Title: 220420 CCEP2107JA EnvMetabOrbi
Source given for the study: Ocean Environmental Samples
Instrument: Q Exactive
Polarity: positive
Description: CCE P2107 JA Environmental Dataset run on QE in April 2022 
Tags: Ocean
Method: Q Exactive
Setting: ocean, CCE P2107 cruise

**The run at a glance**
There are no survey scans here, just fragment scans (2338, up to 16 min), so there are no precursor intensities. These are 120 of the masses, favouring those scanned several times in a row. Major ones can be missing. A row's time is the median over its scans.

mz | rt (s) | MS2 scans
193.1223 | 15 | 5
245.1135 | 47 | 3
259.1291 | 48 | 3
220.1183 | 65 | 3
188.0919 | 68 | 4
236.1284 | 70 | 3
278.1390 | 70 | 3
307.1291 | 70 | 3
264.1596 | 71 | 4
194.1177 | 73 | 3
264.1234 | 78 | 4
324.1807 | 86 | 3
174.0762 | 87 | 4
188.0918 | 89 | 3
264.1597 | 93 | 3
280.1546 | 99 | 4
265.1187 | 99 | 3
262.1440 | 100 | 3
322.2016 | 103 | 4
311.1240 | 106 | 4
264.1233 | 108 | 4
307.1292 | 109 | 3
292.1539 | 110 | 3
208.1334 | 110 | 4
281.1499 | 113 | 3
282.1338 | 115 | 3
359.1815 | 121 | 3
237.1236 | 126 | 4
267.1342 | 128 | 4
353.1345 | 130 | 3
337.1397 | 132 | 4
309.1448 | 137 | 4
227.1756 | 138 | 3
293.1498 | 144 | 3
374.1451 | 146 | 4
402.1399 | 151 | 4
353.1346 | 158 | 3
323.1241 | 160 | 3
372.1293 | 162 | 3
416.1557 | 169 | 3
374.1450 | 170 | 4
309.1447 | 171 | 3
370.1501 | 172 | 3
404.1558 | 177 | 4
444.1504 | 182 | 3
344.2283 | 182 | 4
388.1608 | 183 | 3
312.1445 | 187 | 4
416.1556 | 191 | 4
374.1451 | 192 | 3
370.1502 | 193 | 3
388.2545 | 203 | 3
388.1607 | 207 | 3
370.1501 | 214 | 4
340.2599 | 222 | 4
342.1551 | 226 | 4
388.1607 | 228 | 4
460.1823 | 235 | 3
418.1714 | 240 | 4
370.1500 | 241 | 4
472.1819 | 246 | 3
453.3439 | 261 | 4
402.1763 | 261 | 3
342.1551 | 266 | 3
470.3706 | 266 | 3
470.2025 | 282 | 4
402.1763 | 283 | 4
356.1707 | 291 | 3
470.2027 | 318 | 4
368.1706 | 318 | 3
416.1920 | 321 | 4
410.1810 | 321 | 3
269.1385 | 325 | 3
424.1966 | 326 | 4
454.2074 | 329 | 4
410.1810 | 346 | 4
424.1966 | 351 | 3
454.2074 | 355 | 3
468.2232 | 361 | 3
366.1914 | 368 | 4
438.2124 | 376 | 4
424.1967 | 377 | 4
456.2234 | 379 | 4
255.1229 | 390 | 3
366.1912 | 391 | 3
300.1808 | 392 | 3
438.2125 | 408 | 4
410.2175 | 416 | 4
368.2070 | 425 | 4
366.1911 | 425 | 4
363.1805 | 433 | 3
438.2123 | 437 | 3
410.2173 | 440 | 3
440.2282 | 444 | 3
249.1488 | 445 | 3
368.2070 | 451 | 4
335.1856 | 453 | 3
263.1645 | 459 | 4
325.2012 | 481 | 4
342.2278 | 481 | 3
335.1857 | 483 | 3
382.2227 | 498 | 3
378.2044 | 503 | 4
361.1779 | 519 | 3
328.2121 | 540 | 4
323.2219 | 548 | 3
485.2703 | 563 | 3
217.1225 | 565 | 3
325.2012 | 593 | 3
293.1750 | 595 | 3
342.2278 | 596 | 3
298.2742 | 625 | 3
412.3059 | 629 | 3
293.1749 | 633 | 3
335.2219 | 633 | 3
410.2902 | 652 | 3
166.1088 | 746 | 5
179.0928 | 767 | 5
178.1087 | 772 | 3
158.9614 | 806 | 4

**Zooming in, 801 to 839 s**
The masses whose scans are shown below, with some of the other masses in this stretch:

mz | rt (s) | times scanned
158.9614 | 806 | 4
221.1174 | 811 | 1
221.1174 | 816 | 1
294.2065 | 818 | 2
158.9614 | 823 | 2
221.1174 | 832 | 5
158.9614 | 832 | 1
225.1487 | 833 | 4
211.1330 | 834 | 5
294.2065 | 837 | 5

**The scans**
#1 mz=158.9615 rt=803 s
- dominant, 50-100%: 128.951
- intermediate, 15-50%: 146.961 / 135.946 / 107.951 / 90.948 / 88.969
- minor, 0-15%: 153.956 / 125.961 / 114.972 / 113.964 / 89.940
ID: Likely salt cluster ion. Confidence 0.80.

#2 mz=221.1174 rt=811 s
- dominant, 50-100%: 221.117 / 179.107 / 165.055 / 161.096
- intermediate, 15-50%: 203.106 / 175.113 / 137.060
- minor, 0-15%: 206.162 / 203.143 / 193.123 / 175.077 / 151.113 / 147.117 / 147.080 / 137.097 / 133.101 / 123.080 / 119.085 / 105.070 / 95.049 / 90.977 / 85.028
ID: Composition C13H17O3+; not identified further. Confidence 1.00.
Annotated peaks: 85.028: C4H5O2+ loss of C9H12O; 95.049: C6H7O+ loss of C7H10O2; 105.070: C8H9+ loss of C5H8O3; 119.085: C9H11+ loss of C4H6O3; 123.080: C8H11O+ loss of C5H6O2; 133.101: C10H13+ loss of C3H4O3; 137.060: C8H9O2+ loss of C5H8O; 137.097: C9H13O+ loss of C4H4O2; 147.080: C10H11O+ loss of C3H6O2; 147.117: C11H15+ loss of C2H2O3; 151.113: C10H15O+ loss of C3H2O2; 161.096: C11H13O+ loss of C2H4O2; 165.055: C9H9O3+ loss of C4H8; 175.113: C12H15O+ loss of CH2O2; 179.107: C11H15O2+ loss of C2H2O; 193.123: C12H17O2+ loss of CO; 203.106: C13H15O2+ loss of H2O; 221.117: C13H17O3+ precursor

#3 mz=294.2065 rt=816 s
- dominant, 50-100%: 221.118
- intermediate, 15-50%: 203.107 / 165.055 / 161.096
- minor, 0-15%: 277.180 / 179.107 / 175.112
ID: Composition C17H28NO3+; not identified further. Confidence 1.00. Likely class: Benzene and substituted derivatives.
Annotated peaks: 161.096: C11H13O+ loss of C6H15NO2; 165.055: C9H9O3+ loss of C8H19N; 175.112: C12H15O+ loss of C5H13NO2; 179.107: C11H15O2+ loss of C6H13NO; 221.118: C13H17O3+ loss of C4H11N; 277.180: C17H25O3+ loss of NH3

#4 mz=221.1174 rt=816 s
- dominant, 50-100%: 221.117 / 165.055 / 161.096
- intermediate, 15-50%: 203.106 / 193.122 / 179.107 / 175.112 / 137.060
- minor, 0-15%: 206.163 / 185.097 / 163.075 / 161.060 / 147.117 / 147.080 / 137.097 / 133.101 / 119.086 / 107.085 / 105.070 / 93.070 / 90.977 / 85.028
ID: Composition C13H17O3+; not identified further. Confidence 1.00.
Annotated peaks: 85.028: C4H5O2+ loss of C9H12O; 93.070: C7H9+ loss of C6H8O3; 105.070: C8H9+ loss of C5H8O3; 107.085: C8H11+ loss of C5H6O3; 119.086: C9H11+ loss of C4H6O3; 133.101: C10H13+ loss of C3H4O3; 137.060: C8H9O2+ loss of C5H8O; 137.097: C9H13O+ loss of C4H4O2; 147.080: C10H11O+ loss of C3H6O2; 147.117: C11H15+ loss of C2H2O3; 161.060: C10H9O2+ loss of C3H8O; 161.096: C11H13O+ loss of C2H4O2; 163.075: C10H11O2+ loss of C3H6O; 165.055: C9H9O3+ loss of C4H8; 175.112: C12H15O+ loss of CH2O2; 179.107: C11H15O2+ loss of C2H2O; 185.097: C13H13O+ loss of 2 H2O; 193.122: C12H17O2+ loss of CO; 203.106: C13H15O2+ loss of H2O; 221.117: C13H17O3+ precursor

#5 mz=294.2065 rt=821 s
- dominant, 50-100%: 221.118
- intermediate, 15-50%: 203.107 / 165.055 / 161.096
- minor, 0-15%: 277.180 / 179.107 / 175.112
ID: Composition C17H28NO3+; not identified further. Confidence 1.00. Likely class: Benzene and substituted derivatives.
Annotated peaks: 161.096: C11H13O+ loss of C6H15NO2; 165.055: C9H9O3+ loss of C8H19N; 175.112: C12H15O+ loss of C5H13NO2; 179.107: C11H15O2+ loss of C6H13NO; 221.118: C13H17O3+ loss of C4H11N; 277.180: C17H25O3+ loss of NH3

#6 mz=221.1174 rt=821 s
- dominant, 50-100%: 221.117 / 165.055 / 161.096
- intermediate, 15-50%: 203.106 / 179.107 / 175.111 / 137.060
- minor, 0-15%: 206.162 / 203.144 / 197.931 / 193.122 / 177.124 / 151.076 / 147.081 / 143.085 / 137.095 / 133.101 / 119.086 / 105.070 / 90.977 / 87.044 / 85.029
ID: Composition C13H17O3+; not identified further. Confidence 1.00.
Annotated peaks: 85.029: C4H5O2+ loss of C9H12O; 87.044: C4H7O2+ loss of C9H10O; 105.070: C8H9+ loss of C5H8O3; 119.086: C9H11+ loss of C4H6O3; 133.101: C10H13+ loss of C3H4O3; 137.060: C8H9O2+ loss of C5H8O; 137.095: C9H13O+ loss of C4H4O2; 143.085: C11H11+ loss of C2H6O3; 147.081: C10H11O+ loss of C3H6O2; 151.076: C9H11O2+ loss of C4H6O; 161.096: C11H13O+ loss of C2H4O2; 165.055: C9H9O3+ loss of C4H8; 179.107: C11H15O2+ loss of C2H2O; 193.122: C12H17O2+ loss of CO; 203.106: C13H15O2+ loss of H2O; 221.117: C13H17O3+ precursor

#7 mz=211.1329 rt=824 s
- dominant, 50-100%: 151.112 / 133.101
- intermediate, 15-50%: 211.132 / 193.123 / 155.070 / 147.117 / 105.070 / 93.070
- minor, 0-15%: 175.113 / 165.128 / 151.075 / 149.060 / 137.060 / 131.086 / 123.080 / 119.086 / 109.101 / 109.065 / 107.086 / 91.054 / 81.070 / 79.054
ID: Jasmonic acid, C12H18O3, [M+H]+, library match (level 2). SMILES CCC=CCC1C(=O)CCC1CC(=O)O. (Fatty Acyls).
Annotated peaks: 79.054: C6H7+ loss of C6H12O3; 81.070: C6H9+ loss of C6H10O3; 91.054: C7H7+ loss of C5H12O3; 93.070: C7H9+ loss of C5H10O3; 105.070: C8H9+ loss of C4H10O3; 107.086: C8H11+ loss of C4H8O3; 109.065: C7H9O+ loss of C5H10O2; 109.101: C8H13+ loss of C4H6O3; 119.086: C9H11+ loss of C3H8O3; 123.080: C8H11O+ loss of C4H8O2; 131.086: C10H11+; 133.101: C10H13+ loss of C2H6O3; 137.060: C8H9O2+ loss of C4H10O; 147.117: C11H15+ loss of CH2O2 + H2O; 151.075: C9H11O2+ loss of C3H8O; 151.112: C10H15O+ (piece *C1CCC(=O)C1CC=CCC); 155.070: C8H11O3+ (piece *CC1C(=O)CCC1CC(=O)O); 165.128: C11H17O+ loss of CH2O2; 175.113: C12H15O+ loss of 2 H2O; 193.123: C12H17O2+ loss of H2O; 211.132: C12H19O3+ precursor

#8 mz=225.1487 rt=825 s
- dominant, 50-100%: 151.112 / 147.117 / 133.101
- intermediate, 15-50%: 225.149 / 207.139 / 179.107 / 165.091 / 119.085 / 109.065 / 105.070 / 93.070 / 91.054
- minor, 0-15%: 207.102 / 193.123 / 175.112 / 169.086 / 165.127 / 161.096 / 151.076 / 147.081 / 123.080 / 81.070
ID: Likely formula C13H20O3 ([M+H]+, ion C13H21O3+). Confidence 0.96.
Candidates for C13H20O3 [M+H]+, with the chance of each: 22% Methyl jasmonate, CCC=CCC1C(=O)CCC1CC(=O)OC; 78% something else
Annotated peaks: 81.070: C6H9+ loss of C7H12O3; 91.054: C7H7+ loss of C6H14O3; 93.070: C7H9+ loss of C6H12O3; 105.070: C8H9+ loss of C5H12O3; 109.065: C7H9O+ loss of C6H12O2; 119.085: C9H11+ loss of C4H10O3; 123.080: C8H11O+ loss of C5H10O2; 133.101: C10H13+ loss of C3H8O3; 147.081: C10H11O+; 147.117: C11H15+ loss of C2H6O3; 151.076: C9H11O2+ loss of C4H10O; 151.112: C10H15O+ loss of C3H6O2; 161.096: C11H13O+; 165.091: C10H13O2+ loss of C3H8O; 165.127: C11H17O+ loss of C2H4O2; 169.086: C9H13O3+ loss of C4H8; 175.112: C12H15O+; 179.107: C11H15O2+ loss of C2H6O; 193.123: C12H17O2+ loss of CH4O; 207.139: C13H19O2+ loss of H2O; 225.149: C13H21O3+ precursor

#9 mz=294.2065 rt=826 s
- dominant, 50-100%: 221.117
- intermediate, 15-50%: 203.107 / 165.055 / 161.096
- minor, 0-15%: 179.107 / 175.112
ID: Composition C17H28NO3+; not identified further. Confidence 1.00. Likely class: Benzene and substituted derivatives.
Annotated peaks: 161.096: C11H13O+ loss of C6H15NO2; 165.055: C9H9O3+ loss of C8H19N; 175.112: C12H15O+ loss of C5H13NO2; 179.107: C11H15O2+ loss of C6H13NO; 221.117: C13H17O3+ loss of C4H11N

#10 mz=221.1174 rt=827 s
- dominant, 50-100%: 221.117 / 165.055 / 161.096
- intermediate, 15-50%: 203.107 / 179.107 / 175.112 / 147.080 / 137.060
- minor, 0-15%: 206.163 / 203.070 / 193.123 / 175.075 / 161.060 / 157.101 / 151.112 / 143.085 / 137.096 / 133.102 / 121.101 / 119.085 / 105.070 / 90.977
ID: Composition C13H17O3+; not identified further. Confidence 1.00.
Annotated peaks: 105.070: C8H9+ loss of C5H8O3; 119.085: C9H11+ loss of C4H6O3; 121.101: C9H13+ loss of C4H4O3; 133.102: C10H13+ loss of C3H4O3; 137.060: C8H9O2+ loss of C5H8O; 137.096: C9H13O+ loss of C4H4O2; 143.085: C11H11+ loss of C2H6O3; 147.080: C10H11O+ loss of C3H6O2; 151.112: C10H15O+ loss of C3H2O2; 157.101: C12H13+ loss of CH2O2 + H2O; 161.060: C10H9O2+ loss of C3H8O; 161.096: C11H13O+ loss of C2H4O2; 165.055: C9H9O3+ loss of C4H8; 175.075: C11H11O2+ loss of C2H6O; 175.112: C12H15O+ loss of CH2O2; 179.107: C11H15O2+ loss of C2H2O; 193.123: C12H17O2+ loss of CO; 203.107: C13H15O2+ loss of H2O; 221.117: C13H17O3+ precursor

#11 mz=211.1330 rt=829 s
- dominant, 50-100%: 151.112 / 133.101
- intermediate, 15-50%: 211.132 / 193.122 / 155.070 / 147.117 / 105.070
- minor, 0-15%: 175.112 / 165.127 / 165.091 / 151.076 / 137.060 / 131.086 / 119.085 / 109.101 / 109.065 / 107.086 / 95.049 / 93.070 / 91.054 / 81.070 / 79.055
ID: [M+H]+ of Jasmonic acid (C12H18O3); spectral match. CCC=CCC1C(=O)CCC1CC(=O)O. Class: Lipids and lipid-like molecules / Fatty Acyls.
Annotated peaks: 79.055: C6H7+ loss of C6H12O3; 81.070: C6H9+ loss of C6H10O3; 91.054: C7H7+ loss of C5H12O3; 93.070: C7H9+ loss of C5H10O3; 95.049: C6H7O+ loss of C6H12O2; 105.070: C8H9+ loss of C4H10O3; 107.086: C8H11+ loss of C4H8O3; 109.065: C7H9O+ loss of C5H10O2; 109.101: C8H13+ loss of C4H6O3; 119.085: C9H11+ loss of C3H8O3; 131.086: C10H11+; 133.101: C10H13+ loss of C2H6O3; 137.060: C8H9O2+ loss of C4H10O; 147.117: C11H15+ loss of CH2O2 + H2O; 151.076: C9H11O2+ loss of C3H8O; 151.112: C10H15O+ (piece *C1CCC(=O)C1CC=CCC); 155.070: C8H11O3+ (piece *CC1C(=O)CCC1CC(=O)O); 165.127: C11H17O+ loss of CH2O2; 175.112: C12H15O+ loss of 2 H2O; 193.122: C12H17O2+ loss of H2O; 211.132: C12H19O3+ precursor

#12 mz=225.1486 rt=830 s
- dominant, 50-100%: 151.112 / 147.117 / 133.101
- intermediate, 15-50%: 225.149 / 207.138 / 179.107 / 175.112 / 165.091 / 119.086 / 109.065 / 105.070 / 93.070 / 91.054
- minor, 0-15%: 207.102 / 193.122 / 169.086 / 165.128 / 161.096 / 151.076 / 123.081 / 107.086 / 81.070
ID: Likely formula C13H20O3 ([M+H]+, ion C13H21O3+). Confidence 0.96.
Candidates for C13H20O3 [M+H]+, with the chance of each: 22% Methyl jasmonate, CCC=CCC1C(=O)CCC1CC(=O)OC; 78% something else
Annotated peaks: 81.070: C6H9+ loss of C7H12O3; 91.054: C7H7+ loss of C6H14O3; 93.070: C7H9+ loss of C6H12O3; 105.070: C8H9+ loss of C5H12O3; 107.086: C8H11+ loss of C5H10O3; 109.065: C7H9O+ loss of C6H12O2; 119.086: C9H11+ loss of C4H10O3; 123.081: C8H11O+ loss of C5H10O2; 133.101: C10H13+ loss of C3H8O3; 147.117: C11H15+ loss of C2H6O3; 151.076: C9H11O2+ loss of C4H10O; 151.112: C10H15O+ loss of C3H6O2; 161.096: C11H13O+; 165.091: C10H13O2+ loss of C3H8O; 165.128: C11H17O+ loss of C2H4O2; 169.086: C9H13O3+ loss of C4H8; 175.112: C12H15O+; 179.107: C11H15O2+ loss of C2H6O; 193.122: C12H17O2+ loss of CH4O; 207.138: C13H19O2+ loss of H2O; 225.149: C13H21O3+ precursor

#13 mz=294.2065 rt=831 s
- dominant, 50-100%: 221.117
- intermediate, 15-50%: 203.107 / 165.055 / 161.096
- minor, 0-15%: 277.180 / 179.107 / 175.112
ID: Composition C17H28NO3+; not identified further. Confidence 1.00. Likely class: Benzene and substituted derivatives.
Annotated peaks: 161.096: C11H13O+ loss of C6H15NO2; 165.055: C9H9O3+ loss of C8H19N; 175.112: C12H15O+ loss of C5H13NO2; 179.107: C11H15O2+ loss of C6H13NO; 221.117: C13H17O3+ loss of C4H11N; 277.180: C17H25O3+ loss of NH3

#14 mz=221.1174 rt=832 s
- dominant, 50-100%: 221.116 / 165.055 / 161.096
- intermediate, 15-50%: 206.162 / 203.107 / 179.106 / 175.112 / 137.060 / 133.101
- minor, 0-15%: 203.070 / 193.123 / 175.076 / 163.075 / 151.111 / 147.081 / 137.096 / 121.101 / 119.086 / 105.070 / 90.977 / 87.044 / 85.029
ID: Composition C13H17O3+; not identified further. Confidence 1.00.
Annotated peaks: 85.029: C4H5O2+ loss of C9H12O; 87.044: C4H7O2+ loss of C9H10O; 105.070: C8H9+ loss of C5H8O3; 119.086: C9H11+ loss of C4H6O3; 121.101: C9H13+ loss of C4H4O3; 133.101: C10H13+ loss of C3H4O3; 137.060: C8H9O2+ loss of C5H8O; 137.096: C9H13O+ loss of C4H4O2; 147.081: C10H11O+ loss of C3H6O2; 151.111: C10H15O+ loss of C3H2O2; 161.096: C11H13O+ loss of C2H4O2; 163.075: C10H11O2+ loss of C3H6O; 165.055: C9H9O3+ loss of C4H8; 175.076: C11H11O2+ loss of C2H6O; 175.112: C12H15O+ loss of CH2O2; 179.106: C11H15O2+ loss of C2H2O; 193.123: C12H17O2+ loss of CO; 203.107: C13H15O2+ loss of H2O; 221.116: C13H17O3+ precursor

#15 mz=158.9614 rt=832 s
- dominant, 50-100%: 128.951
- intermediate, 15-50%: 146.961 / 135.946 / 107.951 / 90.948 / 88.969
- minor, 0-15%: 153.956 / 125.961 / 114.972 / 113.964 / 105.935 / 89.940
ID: Likely salt cluster ion. Confidence 0.80.

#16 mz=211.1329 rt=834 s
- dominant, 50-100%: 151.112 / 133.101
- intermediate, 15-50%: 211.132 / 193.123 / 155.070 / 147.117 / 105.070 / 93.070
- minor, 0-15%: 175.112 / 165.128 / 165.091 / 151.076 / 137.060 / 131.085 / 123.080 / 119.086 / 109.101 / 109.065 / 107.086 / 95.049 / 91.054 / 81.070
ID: Jasmonic acid, C12H18O3, [M+H]+, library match (level 2). SMILES CCC=CCC1C(=O)CCC1CC(=O)O. Class: Fatty Acyls.
Annotated peaks: 81.070: C6H9+ loss of C6H10O3; 91.054: C7H7+ loss of C5H12O3; 93.070: C7H9+ loss of C5H10O3; 95.049: C6H7O+ loss of C6H12O2; 105.070: C8H9+ loss of C4H10O3; 107.086: C8H11+ loss of C4H8O3; 109.065: C7H9O+ loss of C5H10O2; 109.101: C8H13+ loss of C4H6O3; 119.086: C9H11+ loss of C3H8O3; 123.080: C8H11O+ loss of C4H8O2; 131.085: C10H11+; 133.101: C10H13+ loss of C2H6O3; 137.060: C8H9O2+ loss of C4H10O; 147.117: C11H15+ loss of CH2O2 + H2O; 151.076: C9H11O2+ loss of C3H8O; 151.112: C10H15O+ (piece *C1CCC(=O)C1CC=CCC); 155.070: C8H11O3+ (piece *CC1C(=O)CCC1CC(=O)O); 165.128: C11H17O+ loss of CH2O2; 175.112: C12H15O+ loss of 2 H2O; 193.123: C12H17O2+ loss of H2O; 211.132: C12H19O3+ precursor

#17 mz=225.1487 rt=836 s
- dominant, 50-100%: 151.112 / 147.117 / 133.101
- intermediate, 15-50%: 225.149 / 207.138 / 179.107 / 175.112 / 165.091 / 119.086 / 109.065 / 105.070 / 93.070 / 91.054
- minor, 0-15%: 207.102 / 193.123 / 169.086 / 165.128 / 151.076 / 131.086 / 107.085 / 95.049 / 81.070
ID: Likely formula C13H20O3 ([M+H]+, ion C13H21O3+). Confidence 0.96.
Candidates for C13H20O3 [M+H]+, with the chance of each: 22% Methyl jasmonate, CCC=CCC1C(=O)CCC1CC(=O)OC; 78% something else
Annotated peaks: 81.070: C6H9+ loss of C7H12O3; 91.054: C7H7+ loss of C6H14O3; 93.070: C7H9+ loss of C6H12O3; 95.049: C6H7O+ loss of C7H14O2; 105.070: C8H9+ loss of C5H12O3; 107.085: C8H11+ loss of C5H10O3; 109.065: C7H9O+ loss of C6H12O2; 119.086: C9H11+ loss of C4H10O3; 131.086: C10H11+; 133.101: C10H13+ loss of C3H8O3; 147.117: C11H15+ loss of C2H6O3; 151.076: C9H11O2+ loss of C4H10O; 151.112: C10H15O+ loss of C3H6O2; 165.091: C10H13O2+ loss of C3H8O; 165.128: C11H17O+ loss of C2H4O2; 169.086: C9H13O3+ loss of C4H8; 175.112: C12H15O+; 179.107: C11H15O2+ loss of C2H6O; 193.123: C12H17O2+ loss of CH4O; 207.138: C13H19O2+ loss of H2O; 225.149: C13H21O3+ precursor

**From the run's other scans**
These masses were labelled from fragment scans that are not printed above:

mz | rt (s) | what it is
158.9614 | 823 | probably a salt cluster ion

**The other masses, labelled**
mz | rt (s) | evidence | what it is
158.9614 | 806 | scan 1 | probably a salt cluster ion
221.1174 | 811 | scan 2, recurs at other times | C13H17O3+ (perhaps background, or a peak's tail)
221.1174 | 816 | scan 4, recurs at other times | C13H17O3+ (perhaps background, or a peak's tail)
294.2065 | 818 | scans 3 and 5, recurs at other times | C17H28NO3+ (perhaps background, or a peak's tail)
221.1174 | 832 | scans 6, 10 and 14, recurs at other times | C13H17O3+ (perhaps background, or a peak's tail)
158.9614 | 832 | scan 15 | probably a salt cluster ion
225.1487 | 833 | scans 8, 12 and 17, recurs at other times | probably C13H20O3 [M+H]+ (perhaps background, or a peak's tail)
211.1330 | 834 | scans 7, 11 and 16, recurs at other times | putatively Jasmonic acid, C12H18O3 [M+H]+ (perhaps background, or a peak's tail)
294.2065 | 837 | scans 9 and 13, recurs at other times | C17H28NO3+ (perhaps background, or a peak's tail)